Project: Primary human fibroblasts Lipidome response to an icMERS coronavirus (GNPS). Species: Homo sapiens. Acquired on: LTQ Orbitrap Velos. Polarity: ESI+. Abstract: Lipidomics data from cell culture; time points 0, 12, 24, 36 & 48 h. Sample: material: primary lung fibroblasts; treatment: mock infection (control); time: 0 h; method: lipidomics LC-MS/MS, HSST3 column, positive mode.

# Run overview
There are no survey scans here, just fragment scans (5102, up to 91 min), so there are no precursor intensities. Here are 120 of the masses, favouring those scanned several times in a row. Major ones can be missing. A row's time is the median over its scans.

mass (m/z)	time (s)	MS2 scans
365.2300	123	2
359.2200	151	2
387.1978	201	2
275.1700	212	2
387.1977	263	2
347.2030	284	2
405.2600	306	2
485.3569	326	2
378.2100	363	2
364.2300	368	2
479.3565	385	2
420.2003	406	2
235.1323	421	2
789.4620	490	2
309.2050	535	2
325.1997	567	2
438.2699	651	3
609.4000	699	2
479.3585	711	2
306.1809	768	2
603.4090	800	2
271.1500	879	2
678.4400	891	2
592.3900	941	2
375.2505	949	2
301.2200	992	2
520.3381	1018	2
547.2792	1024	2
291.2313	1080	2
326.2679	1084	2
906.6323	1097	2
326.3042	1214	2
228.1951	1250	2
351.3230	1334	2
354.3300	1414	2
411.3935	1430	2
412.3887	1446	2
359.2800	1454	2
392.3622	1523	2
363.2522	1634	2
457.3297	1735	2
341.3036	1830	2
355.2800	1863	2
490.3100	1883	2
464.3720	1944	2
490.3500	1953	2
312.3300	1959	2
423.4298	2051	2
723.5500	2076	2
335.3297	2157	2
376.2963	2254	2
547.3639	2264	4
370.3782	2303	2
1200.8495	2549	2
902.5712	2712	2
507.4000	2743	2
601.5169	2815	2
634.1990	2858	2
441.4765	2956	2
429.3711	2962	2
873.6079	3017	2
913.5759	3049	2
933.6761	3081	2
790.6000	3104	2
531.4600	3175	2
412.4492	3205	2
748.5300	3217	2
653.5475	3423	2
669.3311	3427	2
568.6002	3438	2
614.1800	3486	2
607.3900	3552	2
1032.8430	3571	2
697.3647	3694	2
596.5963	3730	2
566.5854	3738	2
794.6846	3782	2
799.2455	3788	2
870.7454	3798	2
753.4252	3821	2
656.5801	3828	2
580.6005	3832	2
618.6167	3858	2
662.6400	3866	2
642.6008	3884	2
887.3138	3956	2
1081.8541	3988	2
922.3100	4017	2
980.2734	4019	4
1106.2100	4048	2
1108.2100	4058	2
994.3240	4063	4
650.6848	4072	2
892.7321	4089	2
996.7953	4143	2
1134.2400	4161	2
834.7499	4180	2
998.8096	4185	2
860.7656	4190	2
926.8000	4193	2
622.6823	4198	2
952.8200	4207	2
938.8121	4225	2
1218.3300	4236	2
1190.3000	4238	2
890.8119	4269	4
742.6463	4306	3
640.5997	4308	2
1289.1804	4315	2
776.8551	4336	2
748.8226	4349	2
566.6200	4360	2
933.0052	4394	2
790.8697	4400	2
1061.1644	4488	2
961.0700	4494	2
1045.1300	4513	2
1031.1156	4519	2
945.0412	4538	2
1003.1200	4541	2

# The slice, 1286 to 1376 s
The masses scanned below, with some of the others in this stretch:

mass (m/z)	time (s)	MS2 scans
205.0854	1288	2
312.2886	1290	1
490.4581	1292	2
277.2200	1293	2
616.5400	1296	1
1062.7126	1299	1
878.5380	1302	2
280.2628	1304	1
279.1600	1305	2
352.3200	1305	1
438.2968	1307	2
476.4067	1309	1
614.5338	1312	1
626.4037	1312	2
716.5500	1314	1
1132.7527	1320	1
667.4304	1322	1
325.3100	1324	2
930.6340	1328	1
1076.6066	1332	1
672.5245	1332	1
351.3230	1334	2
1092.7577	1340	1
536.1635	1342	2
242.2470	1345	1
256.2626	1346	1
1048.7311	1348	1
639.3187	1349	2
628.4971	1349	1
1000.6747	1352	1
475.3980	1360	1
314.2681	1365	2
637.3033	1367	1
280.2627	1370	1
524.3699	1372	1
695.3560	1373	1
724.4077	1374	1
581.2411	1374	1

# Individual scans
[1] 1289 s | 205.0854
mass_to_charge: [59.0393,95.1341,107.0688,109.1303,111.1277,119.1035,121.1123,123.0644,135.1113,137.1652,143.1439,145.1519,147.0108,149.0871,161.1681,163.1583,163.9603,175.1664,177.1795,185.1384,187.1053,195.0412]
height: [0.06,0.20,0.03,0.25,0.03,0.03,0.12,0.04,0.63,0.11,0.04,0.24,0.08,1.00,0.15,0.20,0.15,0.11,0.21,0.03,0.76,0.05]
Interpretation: The ion is C12H13O3+. This scan alone may not settle the call. Some main peaks are unassigned, so the spectrum may be mixed.

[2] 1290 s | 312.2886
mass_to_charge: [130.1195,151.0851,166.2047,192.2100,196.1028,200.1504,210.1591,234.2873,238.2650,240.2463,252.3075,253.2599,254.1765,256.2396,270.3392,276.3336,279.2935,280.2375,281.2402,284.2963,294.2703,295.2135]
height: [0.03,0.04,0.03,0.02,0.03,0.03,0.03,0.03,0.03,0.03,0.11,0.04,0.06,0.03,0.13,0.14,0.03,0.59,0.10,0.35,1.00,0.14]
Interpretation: Tentative composition C19H38NO2+.

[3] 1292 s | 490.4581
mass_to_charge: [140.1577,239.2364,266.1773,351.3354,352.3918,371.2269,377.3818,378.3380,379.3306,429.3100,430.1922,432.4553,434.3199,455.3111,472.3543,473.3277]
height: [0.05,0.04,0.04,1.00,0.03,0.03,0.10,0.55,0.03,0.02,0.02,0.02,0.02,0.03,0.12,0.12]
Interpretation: Likely formula C28H55N7 ([M+H]+, ion C28H56N7+). This scan alone may not settle the call.

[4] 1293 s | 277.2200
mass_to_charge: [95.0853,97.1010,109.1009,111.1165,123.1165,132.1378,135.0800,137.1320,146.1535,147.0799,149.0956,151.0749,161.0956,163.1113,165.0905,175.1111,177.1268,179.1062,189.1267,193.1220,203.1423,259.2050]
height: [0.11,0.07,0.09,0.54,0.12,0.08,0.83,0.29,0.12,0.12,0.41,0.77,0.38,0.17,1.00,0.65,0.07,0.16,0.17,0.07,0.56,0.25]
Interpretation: No confident formula. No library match.

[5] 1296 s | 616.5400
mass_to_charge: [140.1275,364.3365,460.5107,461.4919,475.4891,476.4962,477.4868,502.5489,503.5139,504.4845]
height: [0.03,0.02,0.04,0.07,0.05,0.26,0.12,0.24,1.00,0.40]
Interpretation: Likely inorganic or metal-containing ion. This scan alone may not settle the call.

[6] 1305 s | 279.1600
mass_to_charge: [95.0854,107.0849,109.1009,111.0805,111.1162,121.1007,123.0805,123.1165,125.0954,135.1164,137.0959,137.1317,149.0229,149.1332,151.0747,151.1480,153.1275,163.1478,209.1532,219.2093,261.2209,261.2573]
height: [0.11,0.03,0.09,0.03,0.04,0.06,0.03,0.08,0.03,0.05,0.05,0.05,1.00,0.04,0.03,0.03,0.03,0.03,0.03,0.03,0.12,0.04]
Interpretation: Likely formula C16H22O4 ([M+H]+, ion C16H23O4+).
Possible structures for C16H22O4 [M+H]+ (probability):
0.20 Dibutyl phthalate, CCCCOC(=O)c1ccccc1C(=O)OCCCC
0.11 Diisobutyl phthalate, CC(C)COC(=O)c1ccccc1C(=O)OCC(C)C
0.06 MEHP, CCCCC(CC)COC(=O)c1ccccc1C(=O)O
0.04 Octyl hydrogen phthalate, CCCCCCCCOC(=O)c1ccccc1C(=O)O
0.59 not listed
Assigned peaks:
m/z 95.0854 C7H11+ loss of C9H12O4
m/z 109.1009 C8H13+ loss of C8H10O4
m/z 121.1007 C9H13+ loss of C7H10O4
m/z 123.1165 C9H15+ loss of C7H8O4
m/z 135.1164 C10H15+ loss of C6H8O4
m/z 137.0959 C9H13O+ loss of C7H10O3
m/z 137.1317 C10H17+ loss of C6H6O4
m/z 149.0229 C8H5O3+ loss of C8H18O

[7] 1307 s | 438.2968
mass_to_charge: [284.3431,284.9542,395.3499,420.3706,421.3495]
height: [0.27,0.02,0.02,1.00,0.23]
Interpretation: The ion is C21H45NO6P+. This scan alone may not settle the call. Some main peaks are unassigned, so the spectrum may be mixed.

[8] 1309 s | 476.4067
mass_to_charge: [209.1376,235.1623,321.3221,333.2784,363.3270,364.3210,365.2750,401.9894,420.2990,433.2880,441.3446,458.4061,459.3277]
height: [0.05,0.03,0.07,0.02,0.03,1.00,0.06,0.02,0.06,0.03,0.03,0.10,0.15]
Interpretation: Tentative formulas, best first: C30H54NO3+, score 0.26. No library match.

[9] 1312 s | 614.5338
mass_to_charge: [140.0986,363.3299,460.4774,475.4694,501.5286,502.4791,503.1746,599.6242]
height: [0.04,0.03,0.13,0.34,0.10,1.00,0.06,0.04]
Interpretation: Likely inorganic or metal-containing ion. This scan alone may not settle the call.

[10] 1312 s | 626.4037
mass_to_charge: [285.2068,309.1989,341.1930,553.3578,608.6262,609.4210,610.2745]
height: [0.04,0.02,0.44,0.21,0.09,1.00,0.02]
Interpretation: The ion is C37H56NO7+. This scan alone may not settle the call. Some main peaks are unassigned, so the spectrum may be mixed.

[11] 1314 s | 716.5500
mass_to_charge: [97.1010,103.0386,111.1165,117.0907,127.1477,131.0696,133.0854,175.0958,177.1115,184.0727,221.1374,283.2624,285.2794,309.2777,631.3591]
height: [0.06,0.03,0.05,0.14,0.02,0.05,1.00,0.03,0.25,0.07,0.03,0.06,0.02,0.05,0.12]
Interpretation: Tentatively CCCCCCCCCCCCCCOCCOCCOCCOCCOCCOCCOCCOCCOCCOCCOCCO or a related isomer (C36H74O12, [M+NH4]+). Likely class: Organooxygen compounds.
Possible structures for C36H74O12 [M+NH4]+ (probability):
0.44 CCCCCCCCCCCCCCOCCOCCOCCOCCOCCOCCOCCOCCOCCOCCOCCO
0.56 not listed
Assigned peaks:
m/z 97.1010 C7H13+
m/z 111.1165 C8H15+
m/z 117.0907 C6H13O2+
m/z 131.0696 C6H11O3+
m/z 133.0854 C6H13O3+
m/z 177.1115 C8H17O4+
m/z 283.2624 C18H35O2+
m/z 309.2777 C20H37O2+

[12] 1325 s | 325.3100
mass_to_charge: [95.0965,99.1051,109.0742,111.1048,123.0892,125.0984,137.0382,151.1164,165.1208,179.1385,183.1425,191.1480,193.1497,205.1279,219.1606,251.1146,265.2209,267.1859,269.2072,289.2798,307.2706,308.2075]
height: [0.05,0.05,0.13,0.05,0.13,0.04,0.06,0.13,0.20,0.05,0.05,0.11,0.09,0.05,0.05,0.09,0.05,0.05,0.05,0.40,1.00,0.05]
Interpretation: The ion is C21H41O2+. This scan alone may not settle the call. Some main peaks are unassigned, so the spectrum may be mixed.

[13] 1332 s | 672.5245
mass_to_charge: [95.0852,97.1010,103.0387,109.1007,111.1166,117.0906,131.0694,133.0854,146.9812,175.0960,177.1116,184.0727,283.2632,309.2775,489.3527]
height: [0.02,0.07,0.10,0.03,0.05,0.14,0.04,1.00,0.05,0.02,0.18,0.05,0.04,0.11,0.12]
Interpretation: Tentatively CCCCCCCCCCCCCCOCCOCCOCCOCCOCCOCCOCCOCCOCCOCCO or a related isomer (C34H70O11, [M+NH4]+).
Possible structures for C34H70O11 [M+NH4]+ (probability):
0.31 CCCCCCCCCCCCCCOCCOCCOCCOCCOCCOCCOCCOCCOCCOCCO
0.69 not listed
Assigned peaks:
m/z 97.1010 C7H13+
m/z 103.0387 C4H7O3+
m/z 111.1166 C8H15+
m/z 117.0906 C6H13O2+
m/z 131.0694 C6H11O3+
m/z 133.0854 C6H13O3+
m/z 177.1116 C8H17O4+
m/z 309.2775 C20H37O2+

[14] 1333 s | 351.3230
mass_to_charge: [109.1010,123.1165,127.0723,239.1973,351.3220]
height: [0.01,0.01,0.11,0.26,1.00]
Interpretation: Likely formula C19H38N6 ([M+H]+, ion C19H39N6+).
Possible structures for C19H38N6 [M+H]+ (probability):
0.18 CC(C)(C)CC(C)(C)Nc1nc(N)nc(NC(C)(C)CC(C)(C)C)n1 (in silico)
0.82 not listed
Assigned peaks:
m/z 239.1973 C11H23N6+ loss of C8H16
m/z 351.3220 C19H39N6+ (precursor)

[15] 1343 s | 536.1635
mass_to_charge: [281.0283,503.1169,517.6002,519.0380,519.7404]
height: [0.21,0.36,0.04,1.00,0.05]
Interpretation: Likely siloxane background ion. This scan alone may not settle the call.

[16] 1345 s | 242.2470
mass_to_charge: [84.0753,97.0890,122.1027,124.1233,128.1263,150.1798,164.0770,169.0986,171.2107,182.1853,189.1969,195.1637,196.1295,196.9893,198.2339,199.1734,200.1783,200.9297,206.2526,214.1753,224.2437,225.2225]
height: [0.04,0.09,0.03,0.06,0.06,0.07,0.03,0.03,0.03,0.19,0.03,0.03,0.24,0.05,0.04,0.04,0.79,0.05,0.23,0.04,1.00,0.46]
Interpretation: Tentative composition C15H32NO+. Some main peaks are unassigned, so the spectrum may be mixed.

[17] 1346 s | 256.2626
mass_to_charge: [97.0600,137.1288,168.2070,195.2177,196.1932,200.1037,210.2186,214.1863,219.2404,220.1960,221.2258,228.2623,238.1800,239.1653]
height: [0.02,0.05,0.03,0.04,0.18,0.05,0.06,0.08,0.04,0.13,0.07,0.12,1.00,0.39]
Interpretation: Tentative composition C16H34NO+. This scan alone may not settle the call. Some main peaks are unassigned, so the spectrum may be mixed.

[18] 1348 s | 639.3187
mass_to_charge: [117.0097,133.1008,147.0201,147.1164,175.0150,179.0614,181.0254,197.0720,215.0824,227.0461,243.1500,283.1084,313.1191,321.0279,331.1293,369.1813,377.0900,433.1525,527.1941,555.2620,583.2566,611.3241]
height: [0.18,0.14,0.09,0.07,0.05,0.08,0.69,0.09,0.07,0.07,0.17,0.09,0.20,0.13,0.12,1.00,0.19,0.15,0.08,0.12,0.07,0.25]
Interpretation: Mass differences fit CO to 611.3241. By mass alone: 147.1164 C11H15+, 133.1008 C10H13+. No confident formula. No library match.

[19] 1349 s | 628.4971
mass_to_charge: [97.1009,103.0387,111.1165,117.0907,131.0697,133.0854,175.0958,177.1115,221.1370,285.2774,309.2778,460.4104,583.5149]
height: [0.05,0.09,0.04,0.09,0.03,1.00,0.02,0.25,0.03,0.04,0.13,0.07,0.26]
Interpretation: Likely formula C32H66O10 ([M+NH4]+, ion C32H70NO10+).
Assigned peaks:
m/z 97.1009 C7H13+
m/z 103.0387 C4H7O3+
m/z 111.1165 C8H15+
m/z 117.0907 C6H13O2+
m/z 133.0854 C6H13O3+
m/z 177.1115 C8H17O4+
m/z 309.2778 C20H37O2+

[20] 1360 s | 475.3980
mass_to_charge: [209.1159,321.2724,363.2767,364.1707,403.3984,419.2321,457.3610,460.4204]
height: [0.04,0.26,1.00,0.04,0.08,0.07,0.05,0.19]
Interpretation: Tentative formulas, best first: C28H51N4O2+, score 0.09. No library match.

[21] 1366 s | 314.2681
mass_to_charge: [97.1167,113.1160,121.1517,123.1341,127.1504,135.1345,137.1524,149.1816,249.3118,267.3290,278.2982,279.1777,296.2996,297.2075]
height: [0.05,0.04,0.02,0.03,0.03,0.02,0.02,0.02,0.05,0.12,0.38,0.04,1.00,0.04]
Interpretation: The ion is C18H36NO3+. This scan alone may not settle the call. Some main peaks are unassigned, so the spectrum may be mixed.

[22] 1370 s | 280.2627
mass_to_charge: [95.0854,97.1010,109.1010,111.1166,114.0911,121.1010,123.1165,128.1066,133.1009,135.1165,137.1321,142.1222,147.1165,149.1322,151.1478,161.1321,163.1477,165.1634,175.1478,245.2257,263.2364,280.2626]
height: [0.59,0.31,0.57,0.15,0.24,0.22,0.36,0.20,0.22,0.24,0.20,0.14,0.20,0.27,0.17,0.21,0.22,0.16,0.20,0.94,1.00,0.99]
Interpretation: Likely the lipid FA 18:2 amide (C18H33NO, [M+H]+).
Assigned peaks:
m/z 95.0854 C7H11+ loss of C11H23NO
m/z 97.1010 C7H13+ loss of C11H21NO
m/z 109.1010 C8H13+ loss of C10H21NO
m/z 111.1166 C8H15+ loss of C10H19NO
m/z 114.0911 C6H12NO+ loss of C12H22
m/z 121.1010 C9H13+ loss of C9H21NO
m/z 123.1165 C9H15+ loss of C9H19NO
m/z 128.1066 C7H14NO+ loss of C11H20
m/z 133.1009 C10H13+
m/z 135.1165 C10H15+ loss of C8H19NO
m/z 137.1321 C10H17+ loss of C8H17NO
m/z 142.1222 C8H16NO+ loss of C10H18
m/z 147.1165 C11H15+
m/z 149.1322 C11H17+ loss of C7H17NO
m/z 151.1478 C11H19+ loss of C7H15NO
m/z 163.1477 C12H19+ loss of C6H15NO
m/z 165.1634 C12H21+ loss of C6H13NO
m/z 245.2257 C18H29+ loss of H2O + NH3
m/z 263.2364 C18H31O+ loss of NH3
m/z 280.2626 C18H34NO+ (precursor)

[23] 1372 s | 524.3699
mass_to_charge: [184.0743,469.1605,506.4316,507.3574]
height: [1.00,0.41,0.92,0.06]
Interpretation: The ion is C26H55NO7P+. Some main peaks are unassigned, so the spectrum may be mixed.

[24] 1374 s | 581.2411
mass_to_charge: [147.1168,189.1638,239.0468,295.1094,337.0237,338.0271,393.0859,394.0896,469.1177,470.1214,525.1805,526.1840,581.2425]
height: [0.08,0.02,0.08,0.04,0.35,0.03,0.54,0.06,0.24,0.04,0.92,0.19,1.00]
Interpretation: Mass differences fit C4H8 to 525.1805. By mass alone: 147.1168 C11H15+. No confident formula. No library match.

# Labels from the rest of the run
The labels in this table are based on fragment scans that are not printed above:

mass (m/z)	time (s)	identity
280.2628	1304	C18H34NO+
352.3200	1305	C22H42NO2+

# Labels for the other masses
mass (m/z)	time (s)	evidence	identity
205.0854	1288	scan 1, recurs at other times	probably C12H13O3+ (the spectrum may be mixed) (perhaps background, or a peak's tail)
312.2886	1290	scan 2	tentatively C19H38NO2+
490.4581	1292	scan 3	probably C28H55N7 [M+H]+
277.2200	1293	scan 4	unknown
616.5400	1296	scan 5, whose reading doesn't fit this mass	unknown
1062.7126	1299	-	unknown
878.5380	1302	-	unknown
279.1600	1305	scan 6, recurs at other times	probably C16H22O4 [M+H]+ (perhaps background, or a peak's tail)
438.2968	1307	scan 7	probably C21H45NO6P+ (the spectrum may be mixed)
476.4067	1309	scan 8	unknown
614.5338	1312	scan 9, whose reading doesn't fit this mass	unknown
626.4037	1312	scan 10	probably C37H56NO7+ (the spectrum may be mixed)
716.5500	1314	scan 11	tentatively CCCCCCCCCCCCCCOCCOCCOCCOCCOCCOCCOCCOCCOCCOCCOCCO or an isomer, C36H74O12 [M+NH4]+, usually a lab contaminant
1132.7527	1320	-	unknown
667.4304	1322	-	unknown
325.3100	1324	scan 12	probably C21H41O2+ (the spectrum may be mixed)
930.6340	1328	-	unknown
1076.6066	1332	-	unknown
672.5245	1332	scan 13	tentatively CCCCCCCCCCCCCCOCCOCCOCCOCCOCCOCCOCCOCCOCCOCCO or an isomer, C34H70O11 [M+NH4]+, usually a lab contaminant
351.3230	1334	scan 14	probably C19H38N6 [M+H]+
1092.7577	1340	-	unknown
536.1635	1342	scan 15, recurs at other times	probably a siloxane background ion (perhaps background, or a peak's tail)
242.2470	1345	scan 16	tentatively C15H32NO+ (the spectrum may be mixed)
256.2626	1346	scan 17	tentatively C16H34NO+ (the spectrum may be mixed)
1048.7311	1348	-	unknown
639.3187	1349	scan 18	unknown
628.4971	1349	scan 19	probably C32H66O10 [M+NH4]+
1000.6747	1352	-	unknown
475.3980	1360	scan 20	unknown
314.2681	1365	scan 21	probably C18H36NO3+ (the spectrum may be mixed)
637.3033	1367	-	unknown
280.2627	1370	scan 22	likely FA 18:2 amide, C18H33NO [M+H]+
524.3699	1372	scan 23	probably C26H55NO7P+ (the spectrum may be mixed)
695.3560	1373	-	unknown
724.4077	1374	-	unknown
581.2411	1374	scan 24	unknown